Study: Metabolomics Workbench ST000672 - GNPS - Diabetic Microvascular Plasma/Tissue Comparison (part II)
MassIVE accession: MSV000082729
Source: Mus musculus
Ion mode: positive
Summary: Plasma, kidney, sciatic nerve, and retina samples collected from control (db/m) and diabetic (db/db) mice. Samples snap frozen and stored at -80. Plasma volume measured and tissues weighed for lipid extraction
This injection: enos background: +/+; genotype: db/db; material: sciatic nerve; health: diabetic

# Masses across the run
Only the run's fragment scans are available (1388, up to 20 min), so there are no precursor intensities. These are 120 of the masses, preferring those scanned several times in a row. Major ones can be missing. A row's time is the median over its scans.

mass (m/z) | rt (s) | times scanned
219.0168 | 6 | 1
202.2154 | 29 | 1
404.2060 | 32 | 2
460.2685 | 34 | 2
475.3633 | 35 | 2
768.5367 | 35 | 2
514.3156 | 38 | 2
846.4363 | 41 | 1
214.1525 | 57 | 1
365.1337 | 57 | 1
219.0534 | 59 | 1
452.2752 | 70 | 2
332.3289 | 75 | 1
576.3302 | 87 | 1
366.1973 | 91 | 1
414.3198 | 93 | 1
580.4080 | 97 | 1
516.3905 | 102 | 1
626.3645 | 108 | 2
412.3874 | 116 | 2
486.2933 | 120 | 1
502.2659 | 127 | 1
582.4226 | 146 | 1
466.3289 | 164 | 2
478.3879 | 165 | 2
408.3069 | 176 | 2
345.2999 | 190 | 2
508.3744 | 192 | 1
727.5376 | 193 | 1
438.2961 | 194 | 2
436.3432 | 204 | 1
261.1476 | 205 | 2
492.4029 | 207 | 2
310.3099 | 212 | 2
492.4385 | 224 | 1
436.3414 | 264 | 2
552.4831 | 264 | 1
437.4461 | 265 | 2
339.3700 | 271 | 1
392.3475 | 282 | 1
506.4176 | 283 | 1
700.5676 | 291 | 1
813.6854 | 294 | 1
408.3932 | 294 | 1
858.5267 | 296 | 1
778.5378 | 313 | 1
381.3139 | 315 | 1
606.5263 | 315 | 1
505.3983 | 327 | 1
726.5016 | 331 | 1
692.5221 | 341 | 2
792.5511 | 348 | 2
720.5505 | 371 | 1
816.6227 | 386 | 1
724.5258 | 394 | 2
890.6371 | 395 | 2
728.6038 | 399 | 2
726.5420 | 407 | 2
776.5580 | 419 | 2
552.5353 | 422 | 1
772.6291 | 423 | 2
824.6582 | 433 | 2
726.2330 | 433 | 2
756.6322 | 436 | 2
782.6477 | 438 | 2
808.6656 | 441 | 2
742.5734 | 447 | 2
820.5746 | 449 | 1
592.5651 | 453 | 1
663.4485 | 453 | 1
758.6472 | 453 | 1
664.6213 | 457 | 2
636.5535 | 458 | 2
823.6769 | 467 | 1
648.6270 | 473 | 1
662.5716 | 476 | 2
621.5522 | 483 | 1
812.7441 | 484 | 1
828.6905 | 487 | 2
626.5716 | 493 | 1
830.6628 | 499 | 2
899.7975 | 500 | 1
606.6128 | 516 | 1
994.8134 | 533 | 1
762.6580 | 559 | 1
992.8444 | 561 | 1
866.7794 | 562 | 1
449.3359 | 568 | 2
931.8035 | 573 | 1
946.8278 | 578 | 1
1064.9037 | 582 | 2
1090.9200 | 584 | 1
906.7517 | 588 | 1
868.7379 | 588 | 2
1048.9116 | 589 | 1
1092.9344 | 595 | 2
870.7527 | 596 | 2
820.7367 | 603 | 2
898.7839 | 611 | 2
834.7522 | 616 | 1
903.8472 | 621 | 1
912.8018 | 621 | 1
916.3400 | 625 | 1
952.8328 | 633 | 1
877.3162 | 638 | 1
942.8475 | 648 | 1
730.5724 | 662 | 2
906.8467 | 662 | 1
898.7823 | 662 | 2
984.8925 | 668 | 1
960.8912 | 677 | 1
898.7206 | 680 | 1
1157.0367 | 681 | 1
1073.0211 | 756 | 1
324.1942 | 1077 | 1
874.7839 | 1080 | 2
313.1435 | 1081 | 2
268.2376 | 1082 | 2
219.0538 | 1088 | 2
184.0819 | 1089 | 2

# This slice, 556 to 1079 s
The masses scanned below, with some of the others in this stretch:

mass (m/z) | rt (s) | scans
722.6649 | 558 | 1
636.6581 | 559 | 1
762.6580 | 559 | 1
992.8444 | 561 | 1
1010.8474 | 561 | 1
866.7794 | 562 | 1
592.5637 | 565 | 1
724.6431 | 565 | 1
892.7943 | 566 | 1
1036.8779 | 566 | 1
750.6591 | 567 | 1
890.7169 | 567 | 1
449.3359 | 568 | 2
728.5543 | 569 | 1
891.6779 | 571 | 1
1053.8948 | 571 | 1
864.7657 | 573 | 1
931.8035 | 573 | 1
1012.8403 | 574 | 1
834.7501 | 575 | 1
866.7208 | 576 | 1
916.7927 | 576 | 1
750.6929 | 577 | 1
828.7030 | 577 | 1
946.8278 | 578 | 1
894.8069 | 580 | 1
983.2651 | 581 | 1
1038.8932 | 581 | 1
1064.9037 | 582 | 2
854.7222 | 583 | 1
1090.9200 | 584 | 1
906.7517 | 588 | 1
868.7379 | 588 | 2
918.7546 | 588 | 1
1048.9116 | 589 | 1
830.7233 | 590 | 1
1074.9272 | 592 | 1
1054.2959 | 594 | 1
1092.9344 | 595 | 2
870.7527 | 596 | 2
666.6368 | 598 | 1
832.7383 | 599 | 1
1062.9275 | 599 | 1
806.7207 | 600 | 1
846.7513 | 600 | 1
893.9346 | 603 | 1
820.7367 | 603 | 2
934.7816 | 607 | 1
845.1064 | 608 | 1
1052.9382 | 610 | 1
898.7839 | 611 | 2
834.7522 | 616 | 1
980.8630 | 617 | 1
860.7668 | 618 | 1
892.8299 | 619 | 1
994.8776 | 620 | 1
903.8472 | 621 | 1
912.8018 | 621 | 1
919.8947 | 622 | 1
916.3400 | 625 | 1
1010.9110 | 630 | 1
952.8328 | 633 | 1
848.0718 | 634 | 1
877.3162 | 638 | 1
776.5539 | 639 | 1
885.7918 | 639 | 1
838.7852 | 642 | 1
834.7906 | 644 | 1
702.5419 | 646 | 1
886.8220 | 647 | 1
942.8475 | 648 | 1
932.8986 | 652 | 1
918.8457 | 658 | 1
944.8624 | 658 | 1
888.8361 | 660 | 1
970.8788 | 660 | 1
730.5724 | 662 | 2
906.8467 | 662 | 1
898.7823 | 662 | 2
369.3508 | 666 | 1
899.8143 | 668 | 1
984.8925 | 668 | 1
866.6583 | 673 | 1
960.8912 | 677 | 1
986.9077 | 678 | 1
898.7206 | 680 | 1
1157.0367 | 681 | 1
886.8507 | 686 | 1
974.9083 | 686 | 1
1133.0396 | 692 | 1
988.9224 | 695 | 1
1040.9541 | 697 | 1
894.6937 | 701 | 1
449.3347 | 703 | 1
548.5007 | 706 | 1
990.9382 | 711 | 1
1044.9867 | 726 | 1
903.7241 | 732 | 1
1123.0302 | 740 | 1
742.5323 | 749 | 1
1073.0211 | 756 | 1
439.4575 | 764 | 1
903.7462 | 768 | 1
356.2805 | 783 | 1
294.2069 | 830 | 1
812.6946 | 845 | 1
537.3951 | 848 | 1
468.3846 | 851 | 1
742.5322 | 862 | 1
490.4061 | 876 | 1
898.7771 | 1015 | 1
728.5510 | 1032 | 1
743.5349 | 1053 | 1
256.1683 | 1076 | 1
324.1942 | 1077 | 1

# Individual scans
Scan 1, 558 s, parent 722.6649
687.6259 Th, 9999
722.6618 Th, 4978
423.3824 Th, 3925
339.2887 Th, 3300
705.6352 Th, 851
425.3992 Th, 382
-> DG 18:1_24:1, C45H84O5, [M+NH4]+; diacylglycerol by its class-specific fragments. Double-bond positions are not determined.
Peak assignments: 339.2887 C21H39O3+ | 423.3824 C27H51O3+ | 687.6259 C45H83O4+ loss of H2O + NH3 | 722.6618 C45H88NO5+ precursor

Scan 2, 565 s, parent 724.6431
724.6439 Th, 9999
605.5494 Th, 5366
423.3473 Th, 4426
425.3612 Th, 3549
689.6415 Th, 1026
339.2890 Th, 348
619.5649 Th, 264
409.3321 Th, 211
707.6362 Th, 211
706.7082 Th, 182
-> Likely formula C44H82O6 ([M+NH4]+, ion C44H86NO6+).
Peak assignments: 339.2890 C21H39O3+ | 423.3473 C26H47O4+ | 425.3612 C26H49O4+ | 605.5494 C39H73O4+ | 619.5649 C40H75O4+ | 724.6439 C44H86NO6+ precursor

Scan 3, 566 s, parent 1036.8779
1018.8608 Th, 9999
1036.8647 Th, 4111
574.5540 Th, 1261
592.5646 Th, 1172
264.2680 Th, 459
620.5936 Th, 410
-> Likely formula C62H117NO10 ([M+H]+, ion C62H118NO10+). Class: Sphingolipids.
Peak assignments: 264.2680 C18H34N+ | 574.5540 C38H72NO2+ | 592.5646 C38H74NO3+ | 1018.8608 C62H116NO9+ loss of H2O | 1036.8647 C62H118NO10+ precursor

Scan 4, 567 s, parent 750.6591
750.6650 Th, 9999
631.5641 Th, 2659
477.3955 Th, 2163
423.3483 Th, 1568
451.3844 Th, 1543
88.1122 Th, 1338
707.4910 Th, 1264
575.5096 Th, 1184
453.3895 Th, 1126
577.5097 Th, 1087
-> Composition C46H88NO6+; not identified further.
Peak assignments: 423.3483 C26H47O4+ | 477.3955 C30H53O4+ | 577.5097 C36H67NO4+• | 631.5641 C41H75O4+ | 750.6650 C46H88NO6+ precursor

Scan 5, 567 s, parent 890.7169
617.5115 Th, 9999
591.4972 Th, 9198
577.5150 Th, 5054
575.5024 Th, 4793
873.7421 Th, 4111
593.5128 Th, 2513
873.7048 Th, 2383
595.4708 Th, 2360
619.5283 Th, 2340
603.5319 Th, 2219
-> [M+NH4]+ of TG 54:9, C57H92O6 (rule-based lipid annotation). Sum composition; the individual chains are not resolved.
Peak assignments: 575.5024 C37H67O4+ | 591.4972 C37H67O5+ | 593.5128 C37H69O5+ | 595.4708 C39H63O4+ | 603.5319 C39H71O4+ | 617.5115 C39H69O5+ | 619.5283 C39H71O5+

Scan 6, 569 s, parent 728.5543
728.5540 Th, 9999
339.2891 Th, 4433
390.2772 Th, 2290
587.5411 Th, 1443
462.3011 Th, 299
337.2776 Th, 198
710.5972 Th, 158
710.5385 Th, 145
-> Level 3: C41H78NO7P | [M+H]+ | PE O-36:3 or isomer.
Peak assignments: 339.2891 C21H39O3+ | 587.5411 C39H71O3+ | 728.5540 C41H79NO7P+ precursor

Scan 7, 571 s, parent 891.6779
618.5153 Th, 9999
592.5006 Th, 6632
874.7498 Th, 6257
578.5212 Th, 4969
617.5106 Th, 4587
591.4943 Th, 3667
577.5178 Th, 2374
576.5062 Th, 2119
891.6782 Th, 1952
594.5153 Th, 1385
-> Ion formula probably C51H97NaO8P+. This ion alone may not settle the call.
Peak assignments: 591.4943 C35H68NaO5+ | 592.5006 C37H69O3P+• | 617.5106 C37H70NaO5+ | 891.6782 C51H97NaO8P+ precursor

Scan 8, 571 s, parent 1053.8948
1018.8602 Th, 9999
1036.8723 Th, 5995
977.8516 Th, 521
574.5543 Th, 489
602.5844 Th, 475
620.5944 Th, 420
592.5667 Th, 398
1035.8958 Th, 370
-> Precursor loses NH3 to 1036.8723, H2O + NH3 to 1018.8602.

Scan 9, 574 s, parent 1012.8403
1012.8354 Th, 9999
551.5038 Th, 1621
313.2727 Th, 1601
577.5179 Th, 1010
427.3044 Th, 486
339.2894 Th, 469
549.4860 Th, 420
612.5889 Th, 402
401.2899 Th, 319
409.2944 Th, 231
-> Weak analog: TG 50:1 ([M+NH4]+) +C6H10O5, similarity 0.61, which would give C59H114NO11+.

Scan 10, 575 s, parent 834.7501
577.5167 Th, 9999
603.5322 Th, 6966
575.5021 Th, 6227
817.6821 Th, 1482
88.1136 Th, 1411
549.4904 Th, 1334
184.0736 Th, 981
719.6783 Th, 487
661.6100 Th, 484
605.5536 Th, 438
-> Composition C52H100NO6+; not identified further.
Peak assignments: 549.4904 C35H65O4+ | 575.5021 C37H67O4+ | 577.5167 C37H69O4+ | 603.5322 C39H71O4+ | 605.5536 C39H73O4+ | 661.6100 C43H81O4+

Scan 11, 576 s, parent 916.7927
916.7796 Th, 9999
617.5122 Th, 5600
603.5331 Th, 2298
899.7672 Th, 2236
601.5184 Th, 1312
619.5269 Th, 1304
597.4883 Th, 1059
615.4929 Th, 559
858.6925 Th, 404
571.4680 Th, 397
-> Likely formula C57H102O7 ([M+NH4]+, ion C57H106NO7+).
Peak assignments: 601.5184 C39H69O4+ | 603.5331 C39H71O4+ | 617.5122 C39H69O5+ | 619.5269 C39H71O5+ | 899.7672 C57H103O7+ loss of NH3

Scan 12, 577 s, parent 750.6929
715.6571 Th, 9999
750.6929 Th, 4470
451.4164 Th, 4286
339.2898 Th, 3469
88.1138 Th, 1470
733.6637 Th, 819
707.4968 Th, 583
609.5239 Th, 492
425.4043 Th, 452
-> Composition C47H92NO5+; not identified further.
Peak assignments: 339.2898 C21H39O3+ | 451.4164 C29H55O3+ | 715.6571 C47H87O4+ loss of H2O + NH3 | 750.6929 C47H92NO5+ precursor

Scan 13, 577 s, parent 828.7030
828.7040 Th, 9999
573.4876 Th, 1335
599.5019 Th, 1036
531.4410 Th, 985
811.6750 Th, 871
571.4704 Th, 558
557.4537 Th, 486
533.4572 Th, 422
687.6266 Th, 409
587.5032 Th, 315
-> [M+NH4]+ of TG 49:5, C52H90O6 (rule-based lipid annotation). Only the total of carbons and double bonds is known.
Peak assignments: 531.4410 C34H59O4+ | 533.4572 C34H61O4+ | 557.4537 C36H61O4+ | 571.4704 C37H63O4+ | 573.4876 C37H65O4+ | 587.5032 C38H67O4+ | 599.5019 C39H67O4+ | 687.6266 C45H83O4+ | 828.7040 C52H94NO6+ precursor

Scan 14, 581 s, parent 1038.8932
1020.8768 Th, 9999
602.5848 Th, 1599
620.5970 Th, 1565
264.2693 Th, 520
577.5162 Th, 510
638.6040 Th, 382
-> Likely formula C62H119NO10 ([M+H]+, ion C62H120NO10+).
Peak assignments: 264.2693 C18H34N+ | 577.5162 C37H69O4+ | 602.5848 C40H76NO2+ | 620.5970 C40H78NO3+ | 1020.8768 C62H118NO9+ loss of H2O
Possible structures for C62H119NO10 [M+H]+ (probability): CCCCCCCCCCCCCC=CC(O)C(COC1OC(CO)C(O)C(O)C1OC(=O)CCCCCCCCCCCCCCC)NC(=O)C(O)CCCCCCCCCCCCCCCCCCCC: 0.08 | CCCCCCCCCCCC=CC(O)C(COC1OC(CO)C(O)C(O)C1OC(=O)CCCCCCCCCCCCCCC)NC(=O)C(O)CCCCCCCCCCCCCCCCCCCCCC: 0.05 | something else: 0.87

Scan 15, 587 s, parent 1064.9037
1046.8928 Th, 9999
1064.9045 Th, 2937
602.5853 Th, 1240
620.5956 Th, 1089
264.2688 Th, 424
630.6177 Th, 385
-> Likely formula C64H121NO10 ([M+H]+, ion C64H122NO10+).
Peak assignments: 264.2688 C18H34N+ | 602.5853 C40H76NO2+ | 620.5956 C40H78NO3+ | 1046.8928 C64H120NO9+ loss of H2O | 1064.9045 C64H122NO10+ precursor
Possible structures for C64H121NO10 [M+H]+ (probability): CCCCCCC=CCCCCCCCCCC(=O)OC1C(OCC(NC(=O)C(O)CCCCCCCCCCCCCCCCCCCC)C(O)C=CCCCCCCCCCCCCC)OC(CO)C(O)C1O: 0.29 | something else: 0.71

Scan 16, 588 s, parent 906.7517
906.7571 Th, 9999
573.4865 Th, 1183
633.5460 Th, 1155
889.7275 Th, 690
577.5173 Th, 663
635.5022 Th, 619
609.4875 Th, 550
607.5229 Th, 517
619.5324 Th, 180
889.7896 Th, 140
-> Lipid: TG 55:8 (C58H96O6, [M+NH4]+).
Peak assignments: 573.4865 C37H65O4+ | 577.5173 C37H69O4+ | 609.4875 C40H65O4+ | 619.5324 C39H71O5+ | 633.5460 C40H73O5+ | 635.5022 C42H67O4+ | 889.7275 C58H97O6+ loss of NH3 | 906.7571 C58H100NO6+ precursor

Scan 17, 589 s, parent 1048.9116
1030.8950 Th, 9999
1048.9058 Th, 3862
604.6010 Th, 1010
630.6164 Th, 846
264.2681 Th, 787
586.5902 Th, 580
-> Ion formula probably C64H122NO9+.

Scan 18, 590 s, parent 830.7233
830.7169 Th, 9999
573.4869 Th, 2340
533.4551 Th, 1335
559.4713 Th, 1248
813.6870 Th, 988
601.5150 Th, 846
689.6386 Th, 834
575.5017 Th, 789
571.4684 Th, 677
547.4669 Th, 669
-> Level 4: C52H96NO6+.
Peak assignments: 533.4551 C34H61O4+ | 559.4713 C36H63O4+ | 573.4869 C37H65O4+ | 575.5017 C37H67O4+ | 830.7169 C52H96NO6+ precursor

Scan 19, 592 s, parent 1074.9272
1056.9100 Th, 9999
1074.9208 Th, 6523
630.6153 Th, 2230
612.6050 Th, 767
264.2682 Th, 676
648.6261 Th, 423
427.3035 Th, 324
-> Likely formula C66H123NO9 ([M+H]+, ion C66H124NO9+).

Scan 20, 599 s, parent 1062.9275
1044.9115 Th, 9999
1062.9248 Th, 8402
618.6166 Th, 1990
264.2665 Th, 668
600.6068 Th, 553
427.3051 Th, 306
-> Likely formula C65H123NO9 ([M+H]+, ion C65H124NO9+). Class: Sphingolipids.
Peak assignments: 600.6068 C41H78NO+ | 618.6166 C41H80NO2+ | 1044.9115 C65H122NO8+ loss of H2O | 1062.9248 C65H124NO9+ precursor
Possible structures for C65H123NO9 [M+H]+ (probability): CCCCCCC=CCCCCCCCCCC(=O)OC1C(OCC(NC(=O)CCCCCCCCCCCCCCCCCCCCCC)C(O)C=CCCCCCCCCCCCCC)OC(CO)C(O)C1O (in silico): 0.09 | CCCCCCCCC=CCCCCCCCC(=O)OCC1OC(OCC(NC(=O)CCCCCCCCCCCCCCCCCCCCCC)C(O)C=CCCCCCCCCCCCCC)C(O)C(O)C1O (in silico): 0.04 | something else: 0.87

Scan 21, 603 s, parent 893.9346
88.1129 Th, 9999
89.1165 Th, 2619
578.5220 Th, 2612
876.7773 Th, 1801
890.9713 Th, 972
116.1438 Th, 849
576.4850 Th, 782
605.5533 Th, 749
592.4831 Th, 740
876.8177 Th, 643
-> Low-mass fragments fit 116.1438 C7H18N+, 88.1129 C5H14N+.

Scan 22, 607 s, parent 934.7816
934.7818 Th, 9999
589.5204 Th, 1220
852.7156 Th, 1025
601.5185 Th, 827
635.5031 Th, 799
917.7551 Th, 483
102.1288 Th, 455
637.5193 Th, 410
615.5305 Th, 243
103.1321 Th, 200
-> Composition C60H104NO6+; not identified further.
Peak assignments: 589.5204 C38H69O4+ | 601.5185 C39H69O4+ | 635.5031 C42H67O4+ | 637.5193 C42H69O4+ | 917.7551 C60H101O6+ loss of NH3 | 934.7818 C60H104NO6+ precursor

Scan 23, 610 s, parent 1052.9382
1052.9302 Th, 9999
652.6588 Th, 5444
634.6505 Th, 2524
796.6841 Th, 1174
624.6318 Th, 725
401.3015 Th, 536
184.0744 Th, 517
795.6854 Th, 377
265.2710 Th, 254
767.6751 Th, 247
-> Ion formula probably C64H124NO9+. The selected precursor is its M+2 isotope peak.

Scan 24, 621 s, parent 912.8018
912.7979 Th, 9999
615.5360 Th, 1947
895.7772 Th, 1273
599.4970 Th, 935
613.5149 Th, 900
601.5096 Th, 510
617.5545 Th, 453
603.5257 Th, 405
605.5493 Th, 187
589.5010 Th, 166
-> Composition C58H106NO6+; not identified further.
Peak assignments: 601.5096 C38H67NO4+• | 603.5257 C38H69NO4+• | 605.5493 C39H73O4+ | 615.5360 C40H71O4+ | 617.5545 C40H73O4+ | 895.7772 C58H103O6+ loss of NH3 | 912.7979 C58H106NO6+ precursor

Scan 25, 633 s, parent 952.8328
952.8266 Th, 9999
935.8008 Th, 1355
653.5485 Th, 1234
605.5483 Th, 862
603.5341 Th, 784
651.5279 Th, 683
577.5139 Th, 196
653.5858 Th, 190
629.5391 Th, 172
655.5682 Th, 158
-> [M+NH4]+ of TG 58:6, C61H106O6 (rule-based lipid annotation).
Peak assignments: 603.5341 C39H71O4+ | 605.5483 C39H73O4+ | 629.5391 C40H71NO4+• | 653.5485 C43H73O4+ | 653.5858 C44H77O3+ | 655.5682 C43H75O4+ | 952.8266 C61H110NO6+ precursor

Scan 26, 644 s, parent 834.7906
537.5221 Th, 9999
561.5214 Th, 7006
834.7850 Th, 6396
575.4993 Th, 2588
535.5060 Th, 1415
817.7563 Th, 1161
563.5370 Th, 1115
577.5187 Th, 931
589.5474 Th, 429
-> C53H100O5, seen as [M+NH4]+: TG O-50:2. Only the total of carbons and double bonds is known.
Peak assignments: 535.5060 C35H67O3+ | 537.5221 C35H69O3+ | 561.5214 C37H69O3+ | 834.7850 C53H104NO5+ precursor

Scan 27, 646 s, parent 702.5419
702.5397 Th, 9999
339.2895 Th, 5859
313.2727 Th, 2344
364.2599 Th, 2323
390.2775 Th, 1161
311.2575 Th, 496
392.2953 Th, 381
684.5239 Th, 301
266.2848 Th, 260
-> Composition C39H77NO7P+; not identified further. Class: Glycerophospholipids.
Peak assignments: 266.2848 C18H36N+ | 311.2575 C19H35O3+ | 313.2727 C19H37O3+ | 339.2895 C21H39O3+ | 364.2599 C18H39NO4P+ | 390.2775 C20H41NO4P+ | 702.5397 C39H77NO7P+ precursor

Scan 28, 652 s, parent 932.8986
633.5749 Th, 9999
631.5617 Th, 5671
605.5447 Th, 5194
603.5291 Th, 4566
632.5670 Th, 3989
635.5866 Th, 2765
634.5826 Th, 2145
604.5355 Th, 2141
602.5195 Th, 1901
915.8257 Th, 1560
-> Ion formula probably C60H118NO5+. This ion alone may not settle the call.

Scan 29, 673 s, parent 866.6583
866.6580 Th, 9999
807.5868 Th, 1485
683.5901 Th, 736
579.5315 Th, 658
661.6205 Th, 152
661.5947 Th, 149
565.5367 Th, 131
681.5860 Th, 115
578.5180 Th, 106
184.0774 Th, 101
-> Probably PC 40:1, C48H94NO8P, as [M+Na]+.
Peak assignments: 579.5315 C35H72NaO4+ | 681.5860 C45H77O4+ | 807.5868 C45H85NaO8P+ loss of C3H9N | 866.6580 C48H94NNaO8P+ precursor

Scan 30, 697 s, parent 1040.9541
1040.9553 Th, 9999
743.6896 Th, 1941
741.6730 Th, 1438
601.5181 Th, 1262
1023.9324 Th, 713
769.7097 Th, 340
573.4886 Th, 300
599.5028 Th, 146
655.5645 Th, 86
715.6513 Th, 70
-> Ion formula probably C67H126NO6+.
Peak assignments: 573.4886 C37H65O4+ | 599.5028 C39H67O4+ | 601.5181 C39H69O4+ | 655.5645 C43H75O4+ | 741.6730 C49H89O4+ | 743.6896 C49H91O4+ | 769.7097 C51H93O4+ | 1023.9324 C67H123O6+ loss of NH3 | 1040.9553 C67H126NO6+ precursor

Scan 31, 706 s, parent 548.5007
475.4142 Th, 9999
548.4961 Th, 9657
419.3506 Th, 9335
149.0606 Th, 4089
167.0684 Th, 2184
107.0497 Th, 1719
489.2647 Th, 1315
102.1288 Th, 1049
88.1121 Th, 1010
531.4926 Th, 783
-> Tentative formulas, best first: C35H66NO3+, score 0.56. If right, neutral C35H65NO3, [M+H]+. If C35H66NO3+: assigned product ions: 475.4142 C31H55O3+, 419.3506 C27H47O3+, 149.0606 C9H9O2+, 107.0497 C7H7O+, 88.1121 C5H14N+.

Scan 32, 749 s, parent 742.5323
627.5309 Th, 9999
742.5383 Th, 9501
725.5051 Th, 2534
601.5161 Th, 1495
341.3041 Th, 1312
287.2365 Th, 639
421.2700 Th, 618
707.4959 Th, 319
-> Likely formula C41H73O8P ([M+NH4]+, ion C41H77NO8P+).

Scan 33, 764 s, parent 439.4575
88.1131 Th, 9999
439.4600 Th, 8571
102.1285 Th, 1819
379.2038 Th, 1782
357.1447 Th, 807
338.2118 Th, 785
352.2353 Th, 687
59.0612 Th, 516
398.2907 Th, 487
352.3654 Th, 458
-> Low-mass fragments fit 102.1285 C6H16N+, 59.0612 C2H7N2+.

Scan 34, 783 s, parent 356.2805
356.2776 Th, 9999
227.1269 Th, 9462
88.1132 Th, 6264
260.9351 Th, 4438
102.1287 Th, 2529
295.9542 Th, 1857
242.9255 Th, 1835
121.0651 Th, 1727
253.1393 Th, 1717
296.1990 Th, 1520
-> Composition C20H38NO4+; not identified further.

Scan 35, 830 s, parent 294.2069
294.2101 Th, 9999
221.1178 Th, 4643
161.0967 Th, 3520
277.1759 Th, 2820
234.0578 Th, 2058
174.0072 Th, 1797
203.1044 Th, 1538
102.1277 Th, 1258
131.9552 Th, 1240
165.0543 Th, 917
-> Low-mass fragments fit 102.1277 C6H16N+.

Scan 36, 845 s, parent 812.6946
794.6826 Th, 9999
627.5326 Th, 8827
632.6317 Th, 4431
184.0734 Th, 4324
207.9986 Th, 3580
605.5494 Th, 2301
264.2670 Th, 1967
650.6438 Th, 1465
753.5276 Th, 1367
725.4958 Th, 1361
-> Precursor loses C6H10O5 to 650.6438, C6H12O6 to 632.6317.

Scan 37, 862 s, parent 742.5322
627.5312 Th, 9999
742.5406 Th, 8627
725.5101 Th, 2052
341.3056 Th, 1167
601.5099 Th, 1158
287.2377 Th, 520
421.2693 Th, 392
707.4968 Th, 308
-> Likely formula C41H73O8P ([M+NH4]+, ion C41H77NO8P+).

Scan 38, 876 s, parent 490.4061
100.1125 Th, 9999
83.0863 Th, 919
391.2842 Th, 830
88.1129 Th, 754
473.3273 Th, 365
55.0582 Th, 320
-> Tentative formulas, best first: C31H56NOS+, score 0.43; C34H52NO+, score 0.16. Low-mass fragments fit 100.1125 C6H14N+, 88.1129 C5H14N+, 83.0863 C6H11+.

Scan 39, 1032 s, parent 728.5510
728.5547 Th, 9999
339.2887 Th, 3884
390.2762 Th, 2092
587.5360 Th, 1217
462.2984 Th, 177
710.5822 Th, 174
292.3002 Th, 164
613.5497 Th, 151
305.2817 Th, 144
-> Precursor loses C2H8NO4P to 587.5360.

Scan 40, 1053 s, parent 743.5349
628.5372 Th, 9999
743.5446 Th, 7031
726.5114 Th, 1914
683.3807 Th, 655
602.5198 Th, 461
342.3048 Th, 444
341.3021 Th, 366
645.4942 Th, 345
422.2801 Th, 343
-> Tentative formulas, best first: C39H75N4O7S+, score 0.15. Precursor loses NH3 to 726.5114.

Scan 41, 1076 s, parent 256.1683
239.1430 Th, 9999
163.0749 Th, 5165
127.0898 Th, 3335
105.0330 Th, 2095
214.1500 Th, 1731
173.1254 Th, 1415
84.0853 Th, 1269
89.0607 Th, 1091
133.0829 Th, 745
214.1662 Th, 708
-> Precursor loses NH3 to 239.1430. Low-mass fragments fit 89.0607 C4H9O2+.

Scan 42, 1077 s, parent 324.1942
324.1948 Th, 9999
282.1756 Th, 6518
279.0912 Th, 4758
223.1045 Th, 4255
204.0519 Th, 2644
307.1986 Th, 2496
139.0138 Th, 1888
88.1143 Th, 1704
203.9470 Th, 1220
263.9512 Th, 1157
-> No annotation.

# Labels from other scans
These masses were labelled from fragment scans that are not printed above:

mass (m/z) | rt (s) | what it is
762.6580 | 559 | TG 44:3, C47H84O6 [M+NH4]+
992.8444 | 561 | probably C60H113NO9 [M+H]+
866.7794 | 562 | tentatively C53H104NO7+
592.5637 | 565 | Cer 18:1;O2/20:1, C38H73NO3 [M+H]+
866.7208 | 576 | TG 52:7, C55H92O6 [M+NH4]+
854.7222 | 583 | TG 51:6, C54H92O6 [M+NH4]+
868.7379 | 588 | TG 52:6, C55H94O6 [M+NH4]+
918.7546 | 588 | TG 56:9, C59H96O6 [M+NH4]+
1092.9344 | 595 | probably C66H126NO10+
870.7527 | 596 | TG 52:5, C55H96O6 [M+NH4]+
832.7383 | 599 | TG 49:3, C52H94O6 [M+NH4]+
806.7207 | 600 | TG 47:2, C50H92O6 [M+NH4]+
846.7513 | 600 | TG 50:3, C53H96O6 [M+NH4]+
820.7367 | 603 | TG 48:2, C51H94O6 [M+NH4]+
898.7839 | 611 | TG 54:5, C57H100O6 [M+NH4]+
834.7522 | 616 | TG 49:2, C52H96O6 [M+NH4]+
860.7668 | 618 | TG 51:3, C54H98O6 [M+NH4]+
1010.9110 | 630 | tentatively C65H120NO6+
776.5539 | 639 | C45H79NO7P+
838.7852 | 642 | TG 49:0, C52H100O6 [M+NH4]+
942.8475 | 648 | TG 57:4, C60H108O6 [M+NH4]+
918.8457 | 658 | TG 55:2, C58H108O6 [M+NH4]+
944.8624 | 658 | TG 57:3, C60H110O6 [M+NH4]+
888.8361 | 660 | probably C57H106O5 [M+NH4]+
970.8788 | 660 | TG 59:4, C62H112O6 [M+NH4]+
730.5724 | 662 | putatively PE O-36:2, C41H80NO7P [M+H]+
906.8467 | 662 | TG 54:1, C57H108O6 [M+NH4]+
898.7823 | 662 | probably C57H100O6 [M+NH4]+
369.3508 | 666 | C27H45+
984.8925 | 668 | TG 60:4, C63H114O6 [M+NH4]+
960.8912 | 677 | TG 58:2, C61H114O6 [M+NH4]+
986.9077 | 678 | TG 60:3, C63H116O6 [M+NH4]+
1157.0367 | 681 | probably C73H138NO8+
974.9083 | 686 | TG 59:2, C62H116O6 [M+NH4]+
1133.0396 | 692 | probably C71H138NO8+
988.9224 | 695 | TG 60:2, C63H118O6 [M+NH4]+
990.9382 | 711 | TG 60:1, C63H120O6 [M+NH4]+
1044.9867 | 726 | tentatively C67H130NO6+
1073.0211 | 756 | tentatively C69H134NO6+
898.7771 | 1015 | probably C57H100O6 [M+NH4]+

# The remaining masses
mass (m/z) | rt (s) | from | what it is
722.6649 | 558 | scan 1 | DG 18:1_24:1, C45H84O5 [M+NH4]+
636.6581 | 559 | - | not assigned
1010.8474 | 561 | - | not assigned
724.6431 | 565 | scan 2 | probably C44H82O6 [M+NH4]+
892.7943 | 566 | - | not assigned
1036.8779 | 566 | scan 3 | probably C62H117NO10 [M+H]+
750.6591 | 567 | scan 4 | C46H88NO6+
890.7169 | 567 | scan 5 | TG 54:9, C57H92O6 [M+NH4]+
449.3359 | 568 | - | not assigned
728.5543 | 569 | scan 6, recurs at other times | tentatively PE O-36:3 or an isomer, C41H78NO7P [M+H]+ (perhaps background, or a peak's tail)
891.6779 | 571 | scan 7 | tentatively C51H97NaO8P+
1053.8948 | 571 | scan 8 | not assigned
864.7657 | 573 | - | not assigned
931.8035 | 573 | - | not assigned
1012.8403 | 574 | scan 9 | not assigned
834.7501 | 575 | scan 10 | C52H100NO6+
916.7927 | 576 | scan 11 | probably C57H102O7 [M+NH4]+
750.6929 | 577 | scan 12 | C47H92NO5+
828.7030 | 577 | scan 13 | TG 49:5, C52H90O6 [M+NH4]+
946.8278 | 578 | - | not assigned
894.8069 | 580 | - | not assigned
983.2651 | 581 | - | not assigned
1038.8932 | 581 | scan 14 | probably C62H119NO10 [M+H]+
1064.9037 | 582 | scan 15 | probably C64H121NO10 [M+H]+
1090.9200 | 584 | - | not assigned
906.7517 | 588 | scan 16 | TG 55:8, C58H96O6 [M+NH4]+
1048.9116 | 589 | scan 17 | tentatively C64H122NO9+
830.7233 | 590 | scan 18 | C52H96NO6+
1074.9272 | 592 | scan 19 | probably C66H123NO9 [M+H]+
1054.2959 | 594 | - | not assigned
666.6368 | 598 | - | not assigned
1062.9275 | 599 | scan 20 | probably C65H123NO9 [M+H]+
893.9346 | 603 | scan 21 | not assigned
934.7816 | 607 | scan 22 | C60H104NO6+
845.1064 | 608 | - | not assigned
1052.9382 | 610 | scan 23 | perhaps an isotope peak of C64H124NO9+
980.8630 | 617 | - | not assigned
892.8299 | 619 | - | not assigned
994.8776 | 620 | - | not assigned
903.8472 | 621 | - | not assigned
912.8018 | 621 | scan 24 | C58H106NO6+
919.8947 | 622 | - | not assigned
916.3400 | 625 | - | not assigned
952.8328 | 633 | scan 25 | TG 58:6, C61H106O6 [M+NH4]+
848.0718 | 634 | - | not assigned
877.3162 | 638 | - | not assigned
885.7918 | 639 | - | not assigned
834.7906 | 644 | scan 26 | putatively TG O-50:2, C53H100O5 [M+NH4]+
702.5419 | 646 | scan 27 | C39H77NO7P+
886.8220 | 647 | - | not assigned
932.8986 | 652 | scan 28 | tentatively C60H118NO5+
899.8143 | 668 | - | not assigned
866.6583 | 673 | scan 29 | likely PC 40:1, C48H94NO8P [M+Na]+
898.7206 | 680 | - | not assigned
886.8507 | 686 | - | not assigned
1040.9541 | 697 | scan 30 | tentatively C67H126NO6+
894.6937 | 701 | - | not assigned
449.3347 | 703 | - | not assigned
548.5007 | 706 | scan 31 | not assigned
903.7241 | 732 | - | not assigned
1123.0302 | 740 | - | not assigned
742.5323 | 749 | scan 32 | probably C41H73O8P [M+NH4]+
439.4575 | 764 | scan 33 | not assigned
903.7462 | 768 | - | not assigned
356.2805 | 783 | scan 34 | probably C20H38NO4+
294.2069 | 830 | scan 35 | not assigned
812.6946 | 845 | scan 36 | not assigned
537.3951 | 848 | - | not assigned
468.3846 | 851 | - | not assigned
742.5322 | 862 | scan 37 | probably C41H73O8P [M+NH4]+
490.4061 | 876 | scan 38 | not assigned
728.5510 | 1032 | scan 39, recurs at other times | not assigned (perhaps background, or a peak's tail)
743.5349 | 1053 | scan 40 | not assigned
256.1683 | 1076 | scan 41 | not assigned
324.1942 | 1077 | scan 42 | not assigned